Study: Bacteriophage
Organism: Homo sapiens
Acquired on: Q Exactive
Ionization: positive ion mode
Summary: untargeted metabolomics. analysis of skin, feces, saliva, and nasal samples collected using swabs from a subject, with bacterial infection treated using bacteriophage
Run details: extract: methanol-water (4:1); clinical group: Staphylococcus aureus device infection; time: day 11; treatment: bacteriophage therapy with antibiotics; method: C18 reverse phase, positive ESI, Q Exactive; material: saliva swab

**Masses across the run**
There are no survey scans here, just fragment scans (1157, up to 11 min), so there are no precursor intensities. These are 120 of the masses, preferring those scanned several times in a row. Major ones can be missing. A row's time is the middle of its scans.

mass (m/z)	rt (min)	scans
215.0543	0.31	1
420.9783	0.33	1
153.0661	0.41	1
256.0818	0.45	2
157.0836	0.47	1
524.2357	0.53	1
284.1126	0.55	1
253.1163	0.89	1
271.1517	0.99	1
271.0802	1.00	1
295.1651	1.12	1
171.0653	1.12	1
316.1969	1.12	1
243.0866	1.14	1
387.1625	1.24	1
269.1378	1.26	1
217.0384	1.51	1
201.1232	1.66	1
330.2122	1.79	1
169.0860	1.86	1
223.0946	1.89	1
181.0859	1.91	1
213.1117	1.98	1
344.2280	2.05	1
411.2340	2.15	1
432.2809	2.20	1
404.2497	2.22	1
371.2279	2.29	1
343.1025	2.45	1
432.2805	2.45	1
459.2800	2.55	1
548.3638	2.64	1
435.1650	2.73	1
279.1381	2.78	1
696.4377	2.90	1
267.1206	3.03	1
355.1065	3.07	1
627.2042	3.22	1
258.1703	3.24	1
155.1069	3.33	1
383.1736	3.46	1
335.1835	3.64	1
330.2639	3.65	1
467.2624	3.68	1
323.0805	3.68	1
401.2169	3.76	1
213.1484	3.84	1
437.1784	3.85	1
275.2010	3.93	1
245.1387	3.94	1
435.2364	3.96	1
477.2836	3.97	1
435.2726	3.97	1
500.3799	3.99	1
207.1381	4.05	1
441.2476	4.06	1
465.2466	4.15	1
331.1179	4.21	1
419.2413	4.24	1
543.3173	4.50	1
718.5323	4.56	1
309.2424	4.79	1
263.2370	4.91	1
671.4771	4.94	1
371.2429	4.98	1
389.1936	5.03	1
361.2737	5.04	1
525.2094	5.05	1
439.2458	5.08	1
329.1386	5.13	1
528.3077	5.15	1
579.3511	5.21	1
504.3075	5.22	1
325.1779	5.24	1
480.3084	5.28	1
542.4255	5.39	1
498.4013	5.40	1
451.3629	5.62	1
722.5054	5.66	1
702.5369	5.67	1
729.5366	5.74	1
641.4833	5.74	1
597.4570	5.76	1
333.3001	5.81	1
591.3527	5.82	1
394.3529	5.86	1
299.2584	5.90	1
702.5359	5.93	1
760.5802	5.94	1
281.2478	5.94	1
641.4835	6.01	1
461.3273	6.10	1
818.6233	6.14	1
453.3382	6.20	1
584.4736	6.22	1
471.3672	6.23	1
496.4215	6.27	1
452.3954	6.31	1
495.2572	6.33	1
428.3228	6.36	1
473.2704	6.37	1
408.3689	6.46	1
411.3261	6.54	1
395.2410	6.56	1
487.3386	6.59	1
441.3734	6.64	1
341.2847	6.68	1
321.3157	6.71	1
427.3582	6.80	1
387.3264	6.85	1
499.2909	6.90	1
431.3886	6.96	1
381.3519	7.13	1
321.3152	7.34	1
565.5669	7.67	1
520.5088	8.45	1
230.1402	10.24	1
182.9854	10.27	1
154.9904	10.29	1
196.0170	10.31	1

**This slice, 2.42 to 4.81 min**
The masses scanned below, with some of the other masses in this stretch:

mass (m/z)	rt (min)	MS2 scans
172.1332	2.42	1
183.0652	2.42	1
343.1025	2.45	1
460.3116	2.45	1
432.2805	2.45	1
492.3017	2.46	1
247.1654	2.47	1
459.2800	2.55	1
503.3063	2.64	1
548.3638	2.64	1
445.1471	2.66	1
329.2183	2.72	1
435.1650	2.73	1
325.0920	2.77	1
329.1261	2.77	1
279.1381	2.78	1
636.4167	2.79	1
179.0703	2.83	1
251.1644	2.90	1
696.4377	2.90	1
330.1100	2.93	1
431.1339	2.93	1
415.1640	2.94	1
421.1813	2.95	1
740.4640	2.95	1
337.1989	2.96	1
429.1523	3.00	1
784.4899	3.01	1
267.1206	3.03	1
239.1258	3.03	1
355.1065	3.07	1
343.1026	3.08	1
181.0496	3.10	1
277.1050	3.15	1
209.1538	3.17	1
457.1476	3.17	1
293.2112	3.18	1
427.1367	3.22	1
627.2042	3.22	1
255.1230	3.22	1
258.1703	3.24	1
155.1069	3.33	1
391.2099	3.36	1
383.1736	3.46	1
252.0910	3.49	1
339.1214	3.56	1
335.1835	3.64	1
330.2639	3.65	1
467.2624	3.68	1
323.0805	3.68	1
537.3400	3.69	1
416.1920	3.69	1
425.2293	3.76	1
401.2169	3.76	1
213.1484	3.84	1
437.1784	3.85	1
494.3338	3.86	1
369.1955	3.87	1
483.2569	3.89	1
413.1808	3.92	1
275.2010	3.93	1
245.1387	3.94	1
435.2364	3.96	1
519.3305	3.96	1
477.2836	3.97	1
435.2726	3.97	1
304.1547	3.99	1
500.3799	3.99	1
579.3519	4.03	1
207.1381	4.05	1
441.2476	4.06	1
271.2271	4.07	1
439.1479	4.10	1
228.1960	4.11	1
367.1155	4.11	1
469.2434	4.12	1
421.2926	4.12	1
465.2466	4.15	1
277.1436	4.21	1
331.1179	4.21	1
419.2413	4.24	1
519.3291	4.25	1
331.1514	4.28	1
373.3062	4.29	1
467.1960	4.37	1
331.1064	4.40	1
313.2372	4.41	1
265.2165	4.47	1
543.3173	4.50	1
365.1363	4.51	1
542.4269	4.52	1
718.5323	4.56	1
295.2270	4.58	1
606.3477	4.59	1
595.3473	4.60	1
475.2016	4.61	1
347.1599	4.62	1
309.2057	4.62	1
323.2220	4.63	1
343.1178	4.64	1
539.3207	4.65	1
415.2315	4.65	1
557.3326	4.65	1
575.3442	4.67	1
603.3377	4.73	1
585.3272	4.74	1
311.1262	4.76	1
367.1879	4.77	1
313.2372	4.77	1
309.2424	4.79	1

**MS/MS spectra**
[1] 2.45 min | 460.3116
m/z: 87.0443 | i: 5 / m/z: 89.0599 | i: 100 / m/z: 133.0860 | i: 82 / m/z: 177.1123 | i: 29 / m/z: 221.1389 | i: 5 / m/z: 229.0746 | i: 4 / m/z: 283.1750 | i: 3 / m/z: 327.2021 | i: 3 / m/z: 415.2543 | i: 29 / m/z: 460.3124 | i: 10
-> [M+NH4]+ of C20H42O10; best candidate, uncertain: PEG-10EO, CCOCCOCCOCCOCCOCCOCCOCCOCCOCCO. Likely class: Organooxygen compounds.
Candidates for C20H42O10 [M+NH4]+, with the chance of each: PEG-10EO, CCOCCOCCOCCOCCOCCOCCOCCOCCOCCO 0.55 | none of these 0.45
Fragment ions: 87.0443 C4H7O2+ | 89.0599 C4H9O2+ | 133.0860 C6H13O3+ | 177.1123 C8H17O4+ | 221.1389 C10H21O5+ | 415.2543 C18H39O10+ | 460.3124 C20H46NO10+ precursor

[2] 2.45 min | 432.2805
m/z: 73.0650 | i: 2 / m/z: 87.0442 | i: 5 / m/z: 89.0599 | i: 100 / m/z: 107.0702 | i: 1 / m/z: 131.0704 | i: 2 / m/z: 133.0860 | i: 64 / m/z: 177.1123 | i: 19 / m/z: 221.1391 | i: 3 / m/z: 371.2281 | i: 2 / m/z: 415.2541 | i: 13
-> [M+NH4]+ of C18H38O10, probably Nonaethylene glycol, OCCOCCOCCOCCOCCOCCOCCOCCOCCO. Likely class: Organooxygen compounds.
Candidates for C18H38O10 [M+NH4]+, with the chance of each: Nonaethylene glycol, OCCOCCOCCOCCOCCOCCOCCOCCOCCO 0.88 | none of these 0.12
Fragment ions: 87.0442 C4H7O2+ | 89.0599 C4H9O2+ (*CCOCCO) | 133.0860 C6H13O3+ (*CCOCCOCCO) | 177.1123 C8H17O4+ (*CCOCCOCCOCCO) | 415.2541 C18H39O10+

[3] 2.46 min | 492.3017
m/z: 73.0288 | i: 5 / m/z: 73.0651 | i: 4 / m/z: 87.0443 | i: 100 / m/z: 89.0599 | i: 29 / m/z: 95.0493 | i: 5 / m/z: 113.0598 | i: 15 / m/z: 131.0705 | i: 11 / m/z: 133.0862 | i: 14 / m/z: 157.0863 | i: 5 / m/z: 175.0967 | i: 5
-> [M+NH4]+ of C20H42O12; a weak lead is OCCOCCOCCOCCOCCOOCCOCCOCCOCCOCCO or something close to it. Likely class: Organooxygen compounds.
Candidates for C20H42O12 [M+NH4]+, with the chance of each: OCCOCCOCCOCCOCCOOCCOCCOCCOCCOCCO 0.20 | none of these 0.80
Fragment ions: 73.0288 C3H5O2+ | 73.0651 C4H9O+ | 87.0443 C4H7O2+ | 89.0599 C4H9O2+ | 95.0493 C6H7O+ | 113.0598 C6H9O2+ | 131.0705 C6H11O3+ | 133.0862 C6H13O3+ | 157.0863 C8H13O3+ | 175.0967 C8H15O4+

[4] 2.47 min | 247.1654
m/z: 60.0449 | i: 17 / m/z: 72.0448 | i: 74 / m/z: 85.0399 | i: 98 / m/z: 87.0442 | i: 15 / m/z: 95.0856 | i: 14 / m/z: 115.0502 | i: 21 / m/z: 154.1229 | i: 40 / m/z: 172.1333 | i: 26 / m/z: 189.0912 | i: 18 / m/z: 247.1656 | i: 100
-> Tentative composition C11H23N2O4+. This scan alone may not settle the call.
Fragment ions: 60.0449 C2H6NO+ | 72.0448 C3H6NO+ | 85.0399 C3H5N2O+ | 95.0856 C7H11+ | 115.0502 C4H7N2O2+ | 154.1229 C9H16NO+ | 172.1333 C9H18NO2+ | 247.1656 C11H23N2O4+ precursor

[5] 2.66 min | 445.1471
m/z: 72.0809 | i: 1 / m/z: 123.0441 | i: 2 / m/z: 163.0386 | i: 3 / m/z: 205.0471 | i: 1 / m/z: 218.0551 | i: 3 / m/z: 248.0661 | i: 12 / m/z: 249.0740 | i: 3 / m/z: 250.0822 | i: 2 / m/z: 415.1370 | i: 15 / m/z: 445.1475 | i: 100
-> Likely formula C21H26O9 ([M+Na]+, ion C21H26NaO9+).
Candidates for C21H26O9 [M+Na]+, with the chance of each: COc1cc(C(O)C(CO)Oc2c(OC)cc(C(=O)CCO)cc2OC)ccc1O 0.30 | none of these 0.70
Fragment ions: 123.0441 C7H7O2+ | 163.0386 C9H7O3+ | 205.0471 C9H10NaO4+ | 218.0551 C10H11NaO4+• | 248.0661 C11H13NaO5+• | 249.0740 C11H14NaO5+ | 250.0822 C11H15NaO5+• | 415.1370 C20H24NaO8+ | 445.1475 C21H26NaO9+ precursor

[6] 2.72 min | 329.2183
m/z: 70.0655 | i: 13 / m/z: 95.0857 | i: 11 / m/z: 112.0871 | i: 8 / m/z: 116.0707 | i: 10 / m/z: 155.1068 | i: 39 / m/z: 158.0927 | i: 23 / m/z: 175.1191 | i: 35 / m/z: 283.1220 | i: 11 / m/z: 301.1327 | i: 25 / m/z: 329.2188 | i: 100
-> Likely formula C15H28N4O4 ([M+H]+, ion C15H29N4O4+). Likely class: Carboxylic acids and derivatives.
Fragment ions: 70.0655 C4H8N+ | 95.0857 C7H11+ | 112.0871 C5H10N3+ | 116.0707 C5H10NO2+ | 155.1068 C9H15O2+ | 158.0927 C6H12N3O2+ | 175.1191 C6H15N4O2+ | 329.2188 C15H29N4O4+ precursor

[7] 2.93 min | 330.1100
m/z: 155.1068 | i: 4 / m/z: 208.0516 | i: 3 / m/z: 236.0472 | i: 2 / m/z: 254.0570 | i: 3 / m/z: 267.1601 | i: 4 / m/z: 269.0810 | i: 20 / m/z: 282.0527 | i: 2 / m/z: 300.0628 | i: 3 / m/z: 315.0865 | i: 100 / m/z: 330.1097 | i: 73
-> Reads as metal adduct ion.

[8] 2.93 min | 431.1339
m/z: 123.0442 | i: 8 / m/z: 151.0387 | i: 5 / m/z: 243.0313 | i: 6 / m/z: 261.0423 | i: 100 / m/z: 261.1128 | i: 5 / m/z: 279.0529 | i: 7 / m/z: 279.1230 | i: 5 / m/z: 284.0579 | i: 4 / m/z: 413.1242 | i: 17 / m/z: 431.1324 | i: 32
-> Ion formula C22H23O9+; adduct and structure open. This scan alone may not settle the call. Much of the strong signal is not assigned to this ion.

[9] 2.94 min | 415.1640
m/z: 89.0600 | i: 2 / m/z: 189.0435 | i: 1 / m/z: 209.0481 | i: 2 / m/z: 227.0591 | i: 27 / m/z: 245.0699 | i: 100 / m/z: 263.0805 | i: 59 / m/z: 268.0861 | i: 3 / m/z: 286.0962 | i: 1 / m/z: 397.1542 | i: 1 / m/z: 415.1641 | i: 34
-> Formula: undetermined. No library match.

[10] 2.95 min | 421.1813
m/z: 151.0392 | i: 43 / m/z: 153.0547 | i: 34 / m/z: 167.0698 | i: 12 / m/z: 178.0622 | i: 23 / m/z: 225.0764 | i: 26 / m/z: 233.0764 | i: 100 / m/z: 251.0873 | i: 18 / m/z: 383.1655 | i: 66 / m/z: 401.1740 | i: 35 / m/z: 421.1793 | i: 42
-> Fragments with one fitting formula: 153.0547 C8H9O3+. Formula: undetermined. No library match.

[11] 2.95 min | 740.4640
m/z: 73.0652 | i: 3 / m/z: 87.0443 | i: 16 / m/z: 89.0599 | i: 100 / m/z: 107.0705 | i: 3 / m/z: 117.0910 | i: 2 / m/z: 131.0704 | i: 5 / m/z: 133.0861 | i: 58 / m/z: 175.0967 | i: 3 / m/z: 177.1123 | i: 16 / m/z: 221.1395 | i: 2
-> [M+NH4]+ of C32H66O17, probably HO-PEG16-OH, OCCOCCOCCOCCOCCOCCOCCOCCOCCOCCOCCOCCOCCOCCOCCOCCO. Likely class: Organooxygen compounds.
Candidates for C32H66O17 [M+NH4]+, with the chance of each: HO-PEG16-OH, OCCOCCOCCOCCOCCOCCOCCOCCOCCOCCOCCOCCOCCOCCOCCOCCO 0.84 | none of these 0.16
Fragment ions: 87.0443 C4H7O2+ | 89.0599 C4H9O2+ (*CCOCCO) | 131.0704 C6H11O3+ | 133.0861 C6H13O3+ (*CCOCCOCCO) | 177.1123 C8H17O4+ (*CCOCCOCCOCCO)

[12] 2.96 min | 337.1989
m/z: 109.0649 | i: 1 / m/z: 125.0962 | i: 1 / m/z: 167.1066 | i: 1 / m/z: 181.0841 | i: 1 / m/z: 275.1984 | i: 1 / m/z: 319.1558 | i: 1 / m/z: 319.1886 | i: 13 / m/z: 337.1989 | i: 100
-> Tentative composition C17H30NaO5+.
Fragment ions: 109.0649 C7H9O+ | 125.0962 C8H13O+ | 167.1066 C10H15O2+ | 181.0841 C8H14NaO3+ | 275.1984 C16H28NaO2+ | 319.1886 C17H28NaO4+ | 337.1989 C17H30NaO5+ precursor

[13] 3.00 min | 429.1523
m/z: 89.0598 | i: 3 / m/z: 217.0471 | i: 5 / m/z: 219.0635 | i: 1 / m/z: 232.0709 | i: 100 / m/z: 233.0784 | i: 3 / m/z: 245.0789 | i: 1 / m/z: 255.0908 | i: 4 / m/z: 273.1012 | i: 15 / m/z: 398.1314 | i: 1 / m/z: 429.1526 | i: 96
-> [M+Na]+ of C21H26O8; best candidate, uncertain: COc1cc(C(O)C(CO)Oc2c(OC)cc(C=CCO)cc2OC)ccc1O.
Candidates for C21H26O8 [M+Na]+, with the chance of each: COc1cc(C(O)C(CO)Oc2c(OC)cc(C=CCO)cc2OC)ccc1O 0.58 | COc1ccc(C(O)C(CO)Oc2c(OC)cc(C=CCO)cc2OC)cc1O 0.04 | none of these 0.38
Fragment ions: 217.0471 C10H10NaO4+ | 232.0709 C11H13NaO4+• | 429.1526 C21H26NaO8+ precursor

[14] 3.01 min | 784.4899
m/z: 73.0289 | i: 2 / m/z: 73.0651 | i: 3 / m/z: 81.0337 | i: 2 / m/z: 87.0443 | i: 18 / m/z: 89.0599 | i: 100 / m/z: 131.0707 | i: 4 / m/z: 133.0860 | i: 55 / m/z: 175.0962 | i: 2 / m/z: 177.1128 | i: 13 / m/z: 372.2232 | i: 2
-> [M+NH4]+ of C34H70O18, probably HO-PEG17-OH, OCCOCCOCCOCCOCCOCCOCCOCCOCCOCCOCCOCCOCCOCCOCCOCCOCCO. Likely class: Organooxygen compounds.
Candidates for C34H70O18 [M+NH4]+, with the chance of each: HO-PEG17-OH, OCCOCCOCCOCCOCCOCCOCCOCCOCCOCCOCCOCCOCCOCCOCCOCCOCCO 0.87 | none of these 0.13
Fragment ions: 87.0443 C4H7O2+ | 89.0599 C4H9O2+ (*CCOCCO) | 131.0707 C6H11O3+ | 133.0860 C6H13O3+ (*CCOCCOCCO) | 177.1128 C8H17O4+ (*CCOCCOCCOCCO)

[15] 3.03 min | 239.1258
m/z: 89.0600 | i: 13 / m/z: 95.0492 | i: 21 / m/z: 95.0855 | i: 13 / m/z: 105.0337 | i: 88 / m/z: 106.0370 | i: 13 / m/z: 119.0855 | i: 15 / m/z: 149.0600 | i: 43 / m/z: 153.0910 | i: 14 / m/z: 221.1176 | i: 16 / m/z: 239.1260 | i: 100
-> Tentative composition C11H20NaO4+. This spectrum alone may not be enough to confirm it.
Fragment ions: 89.0600 C4H9O2+ | 95.0492 C6H7O+ | 95.0855 C7H11+ | 105.0337 C7H5O+ | 119.0855 C9H11+ | 153.0910 C9H13O2+ | 239.1260 C11H20NaO4+ precursor

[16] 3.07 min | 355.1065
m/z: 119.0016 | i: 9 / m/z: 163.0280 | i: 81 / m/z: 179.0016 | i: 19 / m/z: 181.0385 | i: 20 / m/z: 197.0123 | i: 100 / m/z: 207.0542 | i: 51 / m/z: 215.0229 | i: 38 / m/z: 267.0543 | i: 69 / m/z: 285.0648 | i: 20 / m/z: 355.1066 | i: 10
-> Reads as metal adduct ion.

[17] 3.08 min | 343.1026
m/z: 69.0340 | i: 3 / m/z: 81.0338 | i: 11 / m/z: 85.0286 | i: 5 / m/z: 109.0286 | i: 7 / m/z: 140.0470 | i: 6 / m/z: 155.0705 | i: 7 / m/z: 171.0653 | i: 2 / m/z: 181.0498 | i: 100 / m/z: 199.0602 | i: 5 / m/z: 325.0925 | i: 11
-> [M+H-H2O]+ of C15H20O10; a weak lead is COc1cc(C(=O)OCC2OC(O)C(O)C(O)C2O)cc(OC)c1O or something close to it. Likely class: Tannins.
Fragment ions: 81.0338 C5H5O+ | 85.0286 C4H5O2+ | 109.0286 C6H5O2+ | 155.0705 C8H11O3+ | 181.0498 C9H9O4+ | 199.0602 C9H11O5+ | 325.0925 C15H17O8+

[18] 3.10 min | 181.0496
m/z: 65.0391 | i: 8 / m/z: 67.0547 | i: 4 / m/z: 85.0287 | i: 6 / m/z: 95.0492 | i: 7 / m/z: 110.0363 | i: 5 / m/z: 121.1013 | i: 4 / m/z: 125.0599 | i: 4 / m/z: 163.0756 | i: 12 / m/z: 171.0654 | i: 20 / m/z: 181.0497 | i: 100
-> [M+H-H2O]+ of C9H10O5; best candidate, uncertain: Syringic acid, COc1cc(C(=O)O)cc(OC)c1O.
Candidates for C9H10O5 [M+H-H2O]+, with the chance of each: Syringic acid, COc1cc(C(=O)O)cc(OC)c1O 0.56 | 3-Hydroxy-4,5-dimethoxybenzoic acid, COc1cc(C(=O)O)cc(O)c1OC 0.05 | none of these 0.39
Fragment ions: 65.0391 C5H5+ | 67.0547 C5H7+ | 85.0287 C4H5O2+ | 95.0492 C6H7O+ | 110.0363 C6H6O2+• | 125.0599 C7H9O2+ | 181.0497 C9H9O4+ precursor

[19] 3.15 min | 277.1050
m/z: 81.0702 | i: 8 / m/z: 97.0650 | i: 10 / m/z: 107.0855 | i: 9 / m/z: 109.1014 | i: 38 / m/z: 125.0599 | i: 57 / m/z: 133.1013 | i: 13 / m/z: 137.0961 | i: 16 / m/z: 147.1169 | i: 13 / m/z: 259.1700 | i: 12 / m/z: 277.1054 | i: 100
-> Likely formula C13H18O5 ([M+Na]+, ion C13H18NaO5+).
Fragment ions: 81.0702 C6H9+ | 97.0650 C6H9O+ | 107.0855 C8H11+ | 109.1014 C8H13+ | 125.0599 C7H9O2+ | 133.1013 C10H13+ | 137.0961 C9H13O+ | 147.1169 C11H15+ | 277.1054 C13H18NaO5+ precursor

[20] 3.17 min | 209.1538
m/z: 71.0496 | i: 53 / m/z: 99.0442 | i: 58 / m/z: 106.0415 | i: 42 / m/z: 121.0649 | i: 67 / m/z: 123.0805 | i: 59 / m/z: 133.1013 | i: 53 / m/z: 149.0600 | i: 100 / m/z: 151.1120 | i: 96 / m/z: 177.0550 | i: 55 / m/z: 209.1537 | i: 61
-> Likely formula C13H20O2 ([M+H]+, ion C13H21O2+).
Fragment ions: 71.0496 C4H7O+ | 99.0442 C5H7O2+ | 106.0415 C7H6O+• | 121.0649 C8H9O+ | 123.0805 C8H11O+ | 133.1013 C10H13+ | 151.1120 C10H15O+ | 209.1537 C13H21O2+ precursor

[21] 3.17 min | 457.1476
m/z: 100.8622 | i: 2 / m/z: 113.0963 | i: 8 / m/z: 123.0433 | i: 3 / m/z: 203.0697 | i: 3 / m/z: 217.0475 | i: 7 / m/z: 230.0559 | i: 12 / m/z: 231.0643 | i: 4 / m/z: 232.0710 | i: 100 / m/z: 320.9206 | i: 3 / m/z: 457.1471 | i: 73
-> Likely formula C22H26O9 ([M+Na]+, ion C22H26NaO9+).
Candidates for C22H26O9 [M+Na]+, with the chance of each: COc1cc(C(=O)C(CO)Oc2c(OC)cc(C=CCO)cc2OC)cc(OC)c1O (in silico) 0.12 | COc1cc(C(O)C(CO)Oc2c(OC)cc(C=CCO)cc2OC)cc2c1OCO2 (in silico) 0.05 | none of these 0.83
Fragment ions: 113.0963 C7H13O+ | 217.0475 C10H10NaO4+ | 230.0559 C11H11NaO4+• | 232.0710 C11H13NaO4+• | 457.1471 C22H26NaO9+ precursor

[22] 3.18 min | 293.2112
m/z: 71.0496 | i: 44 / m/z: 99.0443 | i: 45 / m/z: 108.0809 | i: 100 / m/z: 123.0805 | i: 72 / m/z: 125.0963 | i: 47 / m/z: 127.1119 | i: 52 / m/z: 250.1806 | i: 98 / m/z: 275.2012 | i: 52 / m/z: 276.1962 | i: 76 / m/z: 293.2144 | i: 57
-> Likely formula C18H28O3 ([M+H]+, ion C18H29O3+).
Fragment ions: 71.0496 C4H7O+ | 99.0443 C5H7O2+ | 123.0805 C8H11O+ | 125.0963 C8H13O+ | 127.1119 C8H15O+ | 275.2012 C18H27O2+ | 293.2144 C18H29O3+ precursor

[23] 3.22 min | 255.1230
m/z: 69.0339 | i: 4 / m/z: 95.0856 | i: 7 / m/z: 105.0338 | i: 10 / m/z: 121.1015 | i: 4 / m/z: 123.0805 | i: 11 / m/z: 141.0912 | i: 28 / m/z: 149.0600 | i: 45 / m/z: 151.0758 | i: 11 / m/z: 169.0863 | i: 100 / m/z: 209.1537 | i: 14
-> Appears at about the same time as scan 19, and together they fit one molecule, C13H18O5, as [M+Na]+ there and [M+H]+ here. The ion is then C13H19O5+.
Fragment ions: 69.0339 C4H5O+ | 95.0856 C7H11+ | 105.0338 C7H5O+ | 121.1015 C9H13+ | 123.0805 C8H11O+ | 141.0912 C8H13O2+ | 149.0600 C9H9O2+ | 151.0758 C9H11O2+ | 169.0863 C9H13O3+

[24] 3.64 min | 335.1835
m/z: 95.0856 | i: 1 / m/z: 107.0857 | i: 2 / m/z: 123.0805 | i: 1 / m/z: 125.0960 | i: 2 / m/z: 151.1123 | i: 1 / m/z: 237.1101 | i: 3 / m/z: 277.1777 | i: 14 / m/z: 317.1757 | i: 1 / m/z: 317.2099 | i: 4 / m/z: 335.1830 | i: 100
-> Ion formula C17H28NaO5+; adduct and structure open. This ion alone may not settle the call.
Fragment ions: 95.0856 C7H11+ | 107.0857 C8H11+ | 123.0805 C8H11O+ | 125.0960 C8H13O+ | 151.1123 C10H15O+ | 237.1101 C11H18NaO4+ | 277.1777 C15H26NaO3+ | 335.1830 C17H28NaO5+ precursor

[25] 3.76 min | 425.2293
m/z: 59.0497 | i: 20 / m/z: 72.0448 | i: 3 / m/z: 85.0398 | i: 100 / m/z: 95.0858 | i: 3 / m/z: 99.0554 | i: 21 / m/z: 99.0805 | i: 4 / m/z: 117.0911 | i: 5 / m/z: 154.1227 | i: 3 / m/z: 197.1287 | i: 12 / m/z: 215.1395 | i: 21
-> Fragments with one fitting formula: 99.0554 C4H7N2O+, 85.0398 C3H5N2O+, 59.0497 C3H7O+. Formula candidates: C22H29N6O3+ 0.19; C21H33N2O7+ 0.12. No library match.

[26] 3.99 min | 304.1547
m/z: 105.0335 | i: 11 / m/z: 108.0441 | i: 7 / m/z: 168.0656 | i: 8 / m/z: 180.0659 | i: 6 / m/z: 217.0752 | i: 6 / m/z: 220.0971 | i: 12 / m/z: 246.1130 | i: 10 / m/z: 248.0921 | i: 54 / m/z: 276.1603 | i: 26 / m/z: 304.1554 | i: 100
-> Likely formula C17H21NO4 ([M+H]+, ion C17H22NO4+).
Candidates for C17H21NO4 [M+H]+, with the chance of each: Preskimmianine, COc1ccc2c(OC)c(CC=C(C)C)c(=O)[nH]c2c1OC 0.29 | COc1cc2c(O)c(CC=C(C)C)c(=O)n(C)c2cc1OC 0.05 | 4,5,8-trimethoxy-3-(3-methylbut-2-enyl)-1H-quinolin-2-one, COc1ccc(OC)c2c(OC)c(CC=C(C)C)c(=O)[nH]c12 0.04 | none of these 0.62
Fragment ions: 105.0335 C7H5O+ | 108.0441 C6H6NO+ | 168.0656 C8H10NO3+ | 180.0659 C9H10NO3+ | 220.0971 C12H14NO3+ | 246.1130 C14H16NO3+ | 248.0921 C13H14NO4+ | 276.1603 C16H22NO3+ | 304.1554 C17H22NO4+ precursor

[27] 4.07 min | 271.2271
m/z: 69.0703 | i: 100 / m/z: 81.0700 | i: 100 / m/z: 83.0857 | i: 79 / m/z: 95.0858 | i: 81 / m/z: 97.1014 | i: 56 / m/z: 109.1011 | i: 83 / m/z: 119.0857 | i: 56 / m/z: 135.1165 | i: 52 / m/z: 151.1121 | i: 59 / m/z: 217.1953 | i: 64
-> Ion formula C16H31O3+; adduct and structure open.
Candidates for C16H30O3 [M+H]+, with the chance of each: 9-Oxohexadecanoic acid, CCCCCCCC(=O)CCCCCCCC(=O)O 0.23 | 10-keto palmitic acid, CCCCCCC(=O)CCCCCCCCC(=O)O 0.05 | none of these 0.72
Fragment ions: 69.0703 C5H9+ | 81.0700 C6H9+ | 83.0857 C6H11+ | 95.0858 C7H11+ | 97.1014 C7H13+ | 109.1011 C8H13+ | 119.0857 C9H11+ | 135.1165 C10H15+ | 217.1953 C16H25+

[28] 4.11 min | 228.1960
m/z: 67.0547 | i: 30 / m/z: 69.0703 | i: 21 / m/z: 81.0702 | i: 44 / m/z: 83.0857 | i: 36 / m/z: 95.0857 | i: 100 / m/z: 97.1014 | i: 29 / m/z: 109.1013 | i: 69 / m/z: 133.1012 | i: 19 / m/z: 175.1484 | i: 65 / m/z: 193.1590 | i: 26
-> Ion formula C13H26NO2+; adduct and structure open. Likely class: Fatty Acyls.
Fragment ions: 67.0547 C5H7+ | 69.0703 C5H9+ | 81.0702 C6H9+ | 83.0857 C6H11+ | 95.0857 C7H11+ | 97.1014 C7H13+ | 109.1013 C8H13+ | 133.1012 C10H13+ | 175.1484 C13H19+ | 193.1590 C13H21O+

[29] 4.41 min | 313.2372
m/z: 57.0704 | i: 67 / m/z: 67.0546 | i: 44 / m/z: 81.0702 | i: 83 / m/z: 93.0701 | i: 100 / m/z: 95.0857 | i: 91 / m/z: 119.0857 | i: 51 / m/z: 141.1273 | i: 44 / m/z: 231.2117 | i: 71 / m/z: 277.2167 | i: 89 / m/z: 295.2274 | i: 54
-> Level 3: related to the [M+H-H2O]+ ion of 8-hydroxy-8-(3-octyloxiran-2-yl)octanoic acid, CCCCCCCCC1OC1C(O)CCCCCCC(=O)O, with +O (+15.9949 Da). That gives C18H33O4+. The formula is firmer than the structure.
Fragment ions: 57.0704 C4H9+ | 67.0546 C5H7+ | 81.0702 C6H9+ | 93.0701 C7H9+ | 95.0857 C7H11+ | 119.0857 C9H11+ | 141.1273 C9H17O+ | 277.2167 C18H29O2+ | 295.2274 C18H31O3+

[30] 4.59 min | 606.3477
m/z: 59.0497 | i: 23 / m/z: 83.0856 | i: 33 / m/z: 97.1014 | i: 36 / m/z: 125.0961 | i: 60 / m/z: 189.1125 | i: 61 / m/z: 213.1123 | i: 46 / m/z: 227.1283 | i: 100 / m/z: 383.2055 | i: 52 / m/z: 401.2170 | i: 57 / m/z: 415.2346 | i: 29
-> Tentative composition C29H52NO12+.
Fragment ions: 59.0497 C3H7O+ | 83.0856 C6H11+ | 97.1014 C7H13+ | 125.0961 C8H13O+ | 189.1125 C9H17O4+ | 213.1123 C11H17O4+ | 227.1283 C12H19O4+ | 383.2055 C20H31O7+ | 401.2170 C20H33O8+ | 415.2346 C21H35O8+

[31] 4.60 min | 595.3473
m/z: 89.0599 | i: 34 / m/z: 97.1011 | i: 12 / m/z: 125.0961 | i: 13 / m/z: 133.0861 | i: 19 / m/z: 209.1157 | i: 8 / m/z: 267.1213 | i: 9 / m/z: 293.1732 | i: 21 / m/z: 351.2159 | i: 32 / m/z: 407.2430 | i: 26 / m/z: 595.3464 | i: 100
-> Tentative composition C32H51O10+. This scan alone may not settle the call.
Fragment ions: 89.0599 C4H9O2+ | 97.1011 C7H13+ | 125.0961 C8H13O+ | 133.0861 C6H13O3+ | 351.2159 C20H31O5+ | 407.2430 C23H35O6+ | 595.3464 C32H51O10+ precursor

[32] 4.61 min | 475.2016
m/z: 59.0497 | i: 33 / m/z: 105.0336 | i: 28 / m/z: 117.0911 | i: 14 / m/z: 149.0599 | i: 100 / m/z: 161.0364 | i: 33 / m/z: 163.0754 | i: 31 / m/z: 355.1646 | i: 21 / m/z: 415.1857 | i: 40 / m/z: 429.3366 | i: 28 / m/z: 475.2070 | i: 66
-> Fragments with one fitting formula: 117.0911 C6H13O2+, 59.0497 C3H7O+. Formula: undetermined. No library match.

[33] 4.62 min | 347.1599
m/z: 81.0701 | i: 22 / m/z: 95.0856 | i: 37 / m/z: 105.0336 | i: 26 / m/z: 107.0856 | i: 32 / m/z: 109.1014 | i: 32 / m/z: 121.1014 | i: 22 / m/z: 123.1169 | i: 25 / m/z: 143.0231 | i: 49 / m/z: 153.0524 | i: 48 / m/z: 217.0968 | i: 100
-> Tentative composition C18H23N2O5+. This spectrum alone may not be enough to confirm it.
Fragment ions: 81.0701 C6H9+ | 95.0856 C7H11+ | 105.0336 C7H5O+ | 107.0856 C8H11+ | 109.1014 C8H13+ | 121.1014 C9H13+ | 123.1169 C9H15+ | 217.0968 C12H13N2O2+

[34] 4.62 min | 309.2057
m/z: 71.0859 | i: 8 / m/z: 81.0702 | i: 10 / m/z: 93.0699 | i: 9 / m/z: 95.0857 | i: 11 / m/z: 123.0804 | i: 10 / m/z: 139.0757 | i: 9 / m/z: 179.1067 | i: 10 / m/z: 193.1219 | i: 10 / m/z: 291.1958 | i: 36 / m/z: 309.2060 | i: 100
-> Tentatively the lipid FA 18:4;O2 (C18H28O4, [M+H]+).
Fragment ions: 71.0859 C5H11+ | 81.0702 C6H9+ | 93.0699 C7H9+ | 95.0857 C7H11+ | 123.0804 C8H11O+ | 139.0757 C8H11O2+ | 179.1067 C11H15O2+ | 193.1219 C12H17O2+ | 291.1958 C18H27O3+ | 309.2060 C18H29O4+ precursor

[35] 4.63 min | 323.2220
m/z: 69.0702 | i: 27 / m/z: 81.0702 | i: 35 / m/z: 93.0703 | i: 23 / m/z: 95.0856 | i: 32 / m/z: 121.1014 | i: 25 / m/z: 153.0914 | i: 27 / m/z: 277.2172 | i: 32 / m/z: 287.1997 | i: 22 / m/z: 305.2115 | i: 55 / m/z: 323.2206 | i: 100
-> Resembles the [M+H-2H2O]+ spectrum of bempedoic acid (CC(C)(CCCCCC(O)CCCCCC(C)(C)C(=O)O)C(=O)O, m/z 309.2424); the precursor differs by +O -H2. That gives C19H31O4+. The formula is firmer than the structure.
Fragment ions: 69.0702 C5H9+ | 81.0702 C6H9+ | 93.0703 C7H9+ | 95.0856 C7H11+ | 121.1014 C9H13+ | 153.0914 C9H13O2+ | 277.2172 C18H29O2+ | 305.2115 C19H29O3+ | 323.2206 C19H31O4+ precursor

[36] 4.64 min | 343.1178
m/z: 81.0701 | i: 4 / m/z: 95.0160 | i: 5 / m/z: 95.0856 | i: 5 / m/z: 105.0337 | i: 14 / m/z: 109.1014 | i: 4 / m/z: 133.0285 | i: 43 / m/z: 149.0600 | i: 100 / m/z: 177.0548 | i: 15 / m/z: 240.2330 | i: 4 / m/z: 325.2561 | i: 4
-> Likely formula C19H18O6 ([M+H]+, ion C19H19O6+). Likely class: Benzene and substituted derivatives.
Fragment ions: 95.0856 C7H11+ | 105.0337 C7H5O+ | 133.0285 C8H5O2+ | 149.0600 C9H9O2+ | 177.0548 C10H9O3+

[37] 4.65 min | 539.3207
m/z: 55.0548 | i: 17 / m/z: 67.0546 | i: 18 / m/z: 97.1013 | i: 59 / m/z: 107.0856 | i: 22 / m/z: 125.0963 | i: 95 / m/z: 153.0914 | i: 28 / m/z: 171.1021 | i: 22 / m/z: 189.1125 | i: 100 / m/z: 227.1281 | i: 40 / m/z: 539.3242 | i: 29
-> Tentative composition C29H47O9+. This ion alone may not settle the call.
Fragment ions: 55.0548 C4H7+ | 67.0546 C5H7+ | 97.1013 C7H13+ | 107.0856 C8H11+ | 125.0963 C8H13O+ | 153.0914 C9H13O2+ | 171.1021 C9H15O3+ | 189.1125 C9H17O4+ | 227.1281 C12H19O4+ | 539.3242 C29H47O9+ precursor

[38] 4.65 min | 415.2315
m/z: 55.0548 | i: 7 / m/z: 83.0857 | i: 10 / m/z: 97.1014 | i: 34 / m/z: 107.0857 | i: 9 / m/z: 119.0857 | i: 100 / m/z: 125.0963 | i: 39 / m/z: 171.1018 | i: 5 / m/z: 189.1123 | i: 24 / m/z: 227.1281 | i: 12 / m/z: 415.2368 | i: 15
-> Tentative composition C21H35O8+. This scan alone may not settle the call.
Fragment ions: 55.0548 C4H7+ | 83.0857 C6H11+ | 97.1014 C7H13+ | 107.0857 C8H11+ | 119.0857 C9H11+ | 125.0963 C8H13O+ | 171.1018 C9H15O3+ | 189.1123 C9H17O4+ | 227.1281 C12H19O4+ | 415.2368 C21H35O8+ precursor

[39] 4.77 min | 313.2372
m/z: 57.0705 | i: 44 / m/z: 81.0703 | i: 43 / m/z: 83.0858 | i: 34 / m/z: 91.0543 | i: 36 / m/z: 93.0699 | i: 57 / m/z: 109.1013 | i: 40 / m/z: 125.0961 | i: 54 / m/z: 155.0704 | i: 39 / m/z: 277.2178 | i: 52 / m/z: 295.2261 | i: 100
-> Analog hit: FA 18:3;O | [M+H]+ | delta +18.0106 | +H2O. Ion formula C18H33O4+. The formula is firmer than the structure.
Fragment ions: 57.0705 C4H9+ | 81.0703 C6H9+ | 83.0858 C6H11+ | 91.0543 C7H7+ | 93.0699 C7H9+ | 109.1013 C8H13+ | 125.0961 C8H13O+ | 295.2261 C18H31O3+

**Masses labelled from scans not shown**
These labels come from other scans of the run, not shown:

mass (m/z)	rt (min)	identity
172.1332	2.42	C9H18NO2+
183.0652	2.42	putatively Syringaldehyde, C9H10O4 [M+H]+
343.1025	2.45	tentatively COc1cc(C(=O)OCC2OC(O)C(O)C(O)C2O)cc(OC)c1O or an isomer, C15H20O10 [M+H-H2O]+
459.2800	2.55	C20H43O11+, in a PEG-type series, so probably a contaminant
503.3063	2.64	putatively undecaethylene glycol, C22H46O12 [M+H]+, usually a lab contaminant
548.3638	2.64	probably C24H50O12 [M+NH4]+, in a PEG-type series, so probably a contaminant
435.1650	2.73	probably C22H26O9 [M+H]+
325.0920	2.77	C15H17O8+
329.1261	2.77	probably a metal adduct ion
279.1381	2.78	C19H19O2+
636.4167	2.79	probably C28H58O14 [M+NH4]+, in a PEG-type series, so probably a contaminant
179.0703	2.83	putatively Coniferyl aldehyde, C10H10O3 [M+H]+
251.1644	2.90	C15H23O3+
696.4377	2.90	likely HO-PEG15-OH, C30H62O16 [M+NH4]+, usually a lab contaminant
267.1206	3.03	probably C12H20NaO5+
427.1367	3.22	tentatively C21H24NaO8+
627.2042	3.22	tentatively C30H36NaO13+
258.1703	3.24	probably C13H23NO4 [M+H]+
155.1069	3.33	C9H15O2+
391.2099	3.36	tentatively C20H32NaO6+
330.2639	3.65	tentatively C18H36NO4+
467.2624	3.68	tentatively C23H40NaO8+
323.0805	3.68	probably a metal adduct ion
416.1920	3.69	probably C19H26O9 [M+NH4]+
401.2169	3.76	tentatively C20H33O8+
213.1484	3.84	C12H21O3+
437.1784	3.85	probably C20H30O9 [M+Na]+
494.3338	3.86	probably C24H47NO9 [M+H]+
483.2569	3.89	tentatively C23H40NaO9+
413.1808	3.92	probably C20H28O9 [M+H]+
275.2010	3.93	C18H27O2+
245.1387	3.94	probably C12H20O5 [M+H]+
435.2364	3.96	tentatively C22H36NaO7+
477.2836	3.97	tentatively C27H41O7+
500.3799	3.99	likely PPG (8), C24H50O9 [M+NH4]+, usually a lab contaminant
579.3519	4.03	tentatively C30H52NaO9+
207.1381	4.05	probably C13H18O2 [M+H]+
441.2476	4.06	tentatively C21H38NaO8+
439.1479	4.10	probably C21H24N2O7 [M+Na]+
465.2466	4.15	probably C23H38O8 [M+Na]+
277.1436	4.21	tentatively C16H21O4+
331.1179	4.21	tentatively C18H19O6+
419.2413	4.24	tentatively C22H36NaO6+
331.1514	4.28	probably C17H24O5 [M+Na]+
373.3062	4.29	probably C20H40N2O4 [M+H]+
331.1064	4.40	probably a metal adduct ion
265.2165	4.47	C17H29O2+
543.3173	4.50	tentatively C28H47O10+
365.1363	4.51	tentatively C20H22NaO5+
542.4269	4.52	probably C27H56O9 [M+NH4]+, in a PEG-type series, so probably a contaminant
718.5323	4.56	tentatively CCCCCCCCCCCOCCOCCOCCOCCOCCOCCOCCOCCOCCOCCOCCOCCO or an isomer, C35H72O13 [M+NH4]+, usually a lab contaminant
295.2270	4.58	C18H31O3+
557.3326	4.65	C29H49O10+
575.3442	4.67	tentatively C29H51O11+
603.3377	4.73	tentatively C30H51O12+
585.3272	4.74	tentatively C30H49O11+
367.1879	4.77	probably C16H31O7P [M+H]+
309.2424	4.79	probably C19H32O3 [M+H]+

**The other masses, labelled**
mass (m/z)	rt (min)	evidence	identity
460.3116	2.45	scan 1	tentatively PEG-10EO, C20H42O10 [M+NH4]+, usually a lab contaminant
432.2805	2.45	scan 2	likely Nonaethylene glycol, C18H38O10 [M+NH4]+, usually a lab contaminant
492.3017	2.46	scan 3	tentatively OCCOCCOCCOCCOCCOOCCOCCOCCOCCOCCO or an isomer, C20H42O12 [M+NH4]+, usually a lab contaminant
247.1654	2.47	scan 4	tentatively C11H23N2O4+
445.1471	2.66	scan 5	probably C21H26O9 [M+Na]+
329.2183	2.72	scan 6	probably C15H28N4O4 [M+H]+
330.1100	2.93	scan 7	probably a metal adduct ion
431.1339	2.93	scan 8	probably C22H23O9+ (the spectrum may be mixed)
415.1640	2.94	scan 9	unlabelled
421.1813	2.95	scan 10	unlabelled
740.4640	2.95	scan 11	likely HO-PEG16-OH, C32H66O17 [M+NH4]+, usually a lab contaminant
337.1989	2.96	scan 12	tentatively C17H30NaO5+
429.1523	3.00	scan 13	tentatively COc1cc(C(O)C(CO)Oc2c(OC)cc(C=CCO)cc2OC)ccc1O, C21H26O8 [M+Na]+
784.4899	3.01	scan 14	likely HO-PEG17-OH, C34H70O18 [M+NH4]+, usually a lab contaminant
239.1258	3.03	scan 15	tentatively C11H20NaO4+
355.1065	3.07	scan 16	probably a metal adduct ion
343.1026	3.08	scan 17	tentatively COc1cc(C(=O)OCC2OC(O)C(O)C(O)C2O)cc(OC)c1O or an isomer, C15H20O10 [M+H-H2O]+
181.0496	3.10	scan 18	tentatively Syringic acid, C9H10O5 [M+H-H2O]+
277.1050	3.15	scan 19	probably C13H18O5 [M+Na]+
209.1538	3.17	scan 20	probably C13H20O2 [M+H]+
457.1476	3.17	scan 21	probably C22H26O9 [M+Na]+
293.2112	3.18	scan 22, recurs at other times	probably C18H28O3 [M+H]+ (perhaps background, or a peak's tail)
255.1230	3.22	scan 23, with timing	probably [M+H]+ of the molecule that gives 277.1050 (C13H18O5)
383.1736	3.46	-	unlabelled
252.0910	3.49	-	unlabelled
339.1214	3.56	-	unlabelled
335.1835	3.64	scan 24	probably C17H28NaO5+
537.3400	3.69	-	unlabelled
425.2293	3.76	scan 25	unlabelled
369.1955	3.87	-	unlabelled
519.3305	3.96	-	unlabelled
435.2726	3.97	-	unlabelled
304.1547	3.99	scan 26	probably C17H21NO4 [M+H]+
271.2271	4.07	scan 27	C16H31O3+
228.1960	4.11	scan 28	C13H26NO2+
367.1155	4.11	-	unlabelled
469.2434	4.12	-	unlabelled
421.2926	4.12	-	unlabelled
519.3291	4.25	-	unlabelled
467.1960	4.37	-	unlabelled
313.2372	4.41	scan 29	C18H33O4+
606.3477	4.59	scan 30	tentatively C29H52NO12+
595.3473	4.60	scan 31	tentatively C32H51O10+
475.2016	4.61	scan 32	unlabelled
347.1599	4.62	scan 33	tentatively C18H23N2O5+
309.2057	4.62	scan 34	tentatively FA 18:4;O2, C18H28O4 [M+H]+
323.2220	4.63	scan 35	C19H31O4+
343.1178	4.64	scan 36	probably C19H18O6 [M+H]+
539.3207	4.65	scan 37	tentatively C29H47O9+
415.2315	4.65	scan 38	tentatively C21H35O8+
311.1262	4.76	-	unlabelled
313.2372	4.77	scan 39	C18H33O4+

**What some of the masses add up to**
- At 3.15 min, 2 masses probably come from one molecule, C13H18O5: 277.1050 [M+Na]+ and 255.1230 [M+H]+.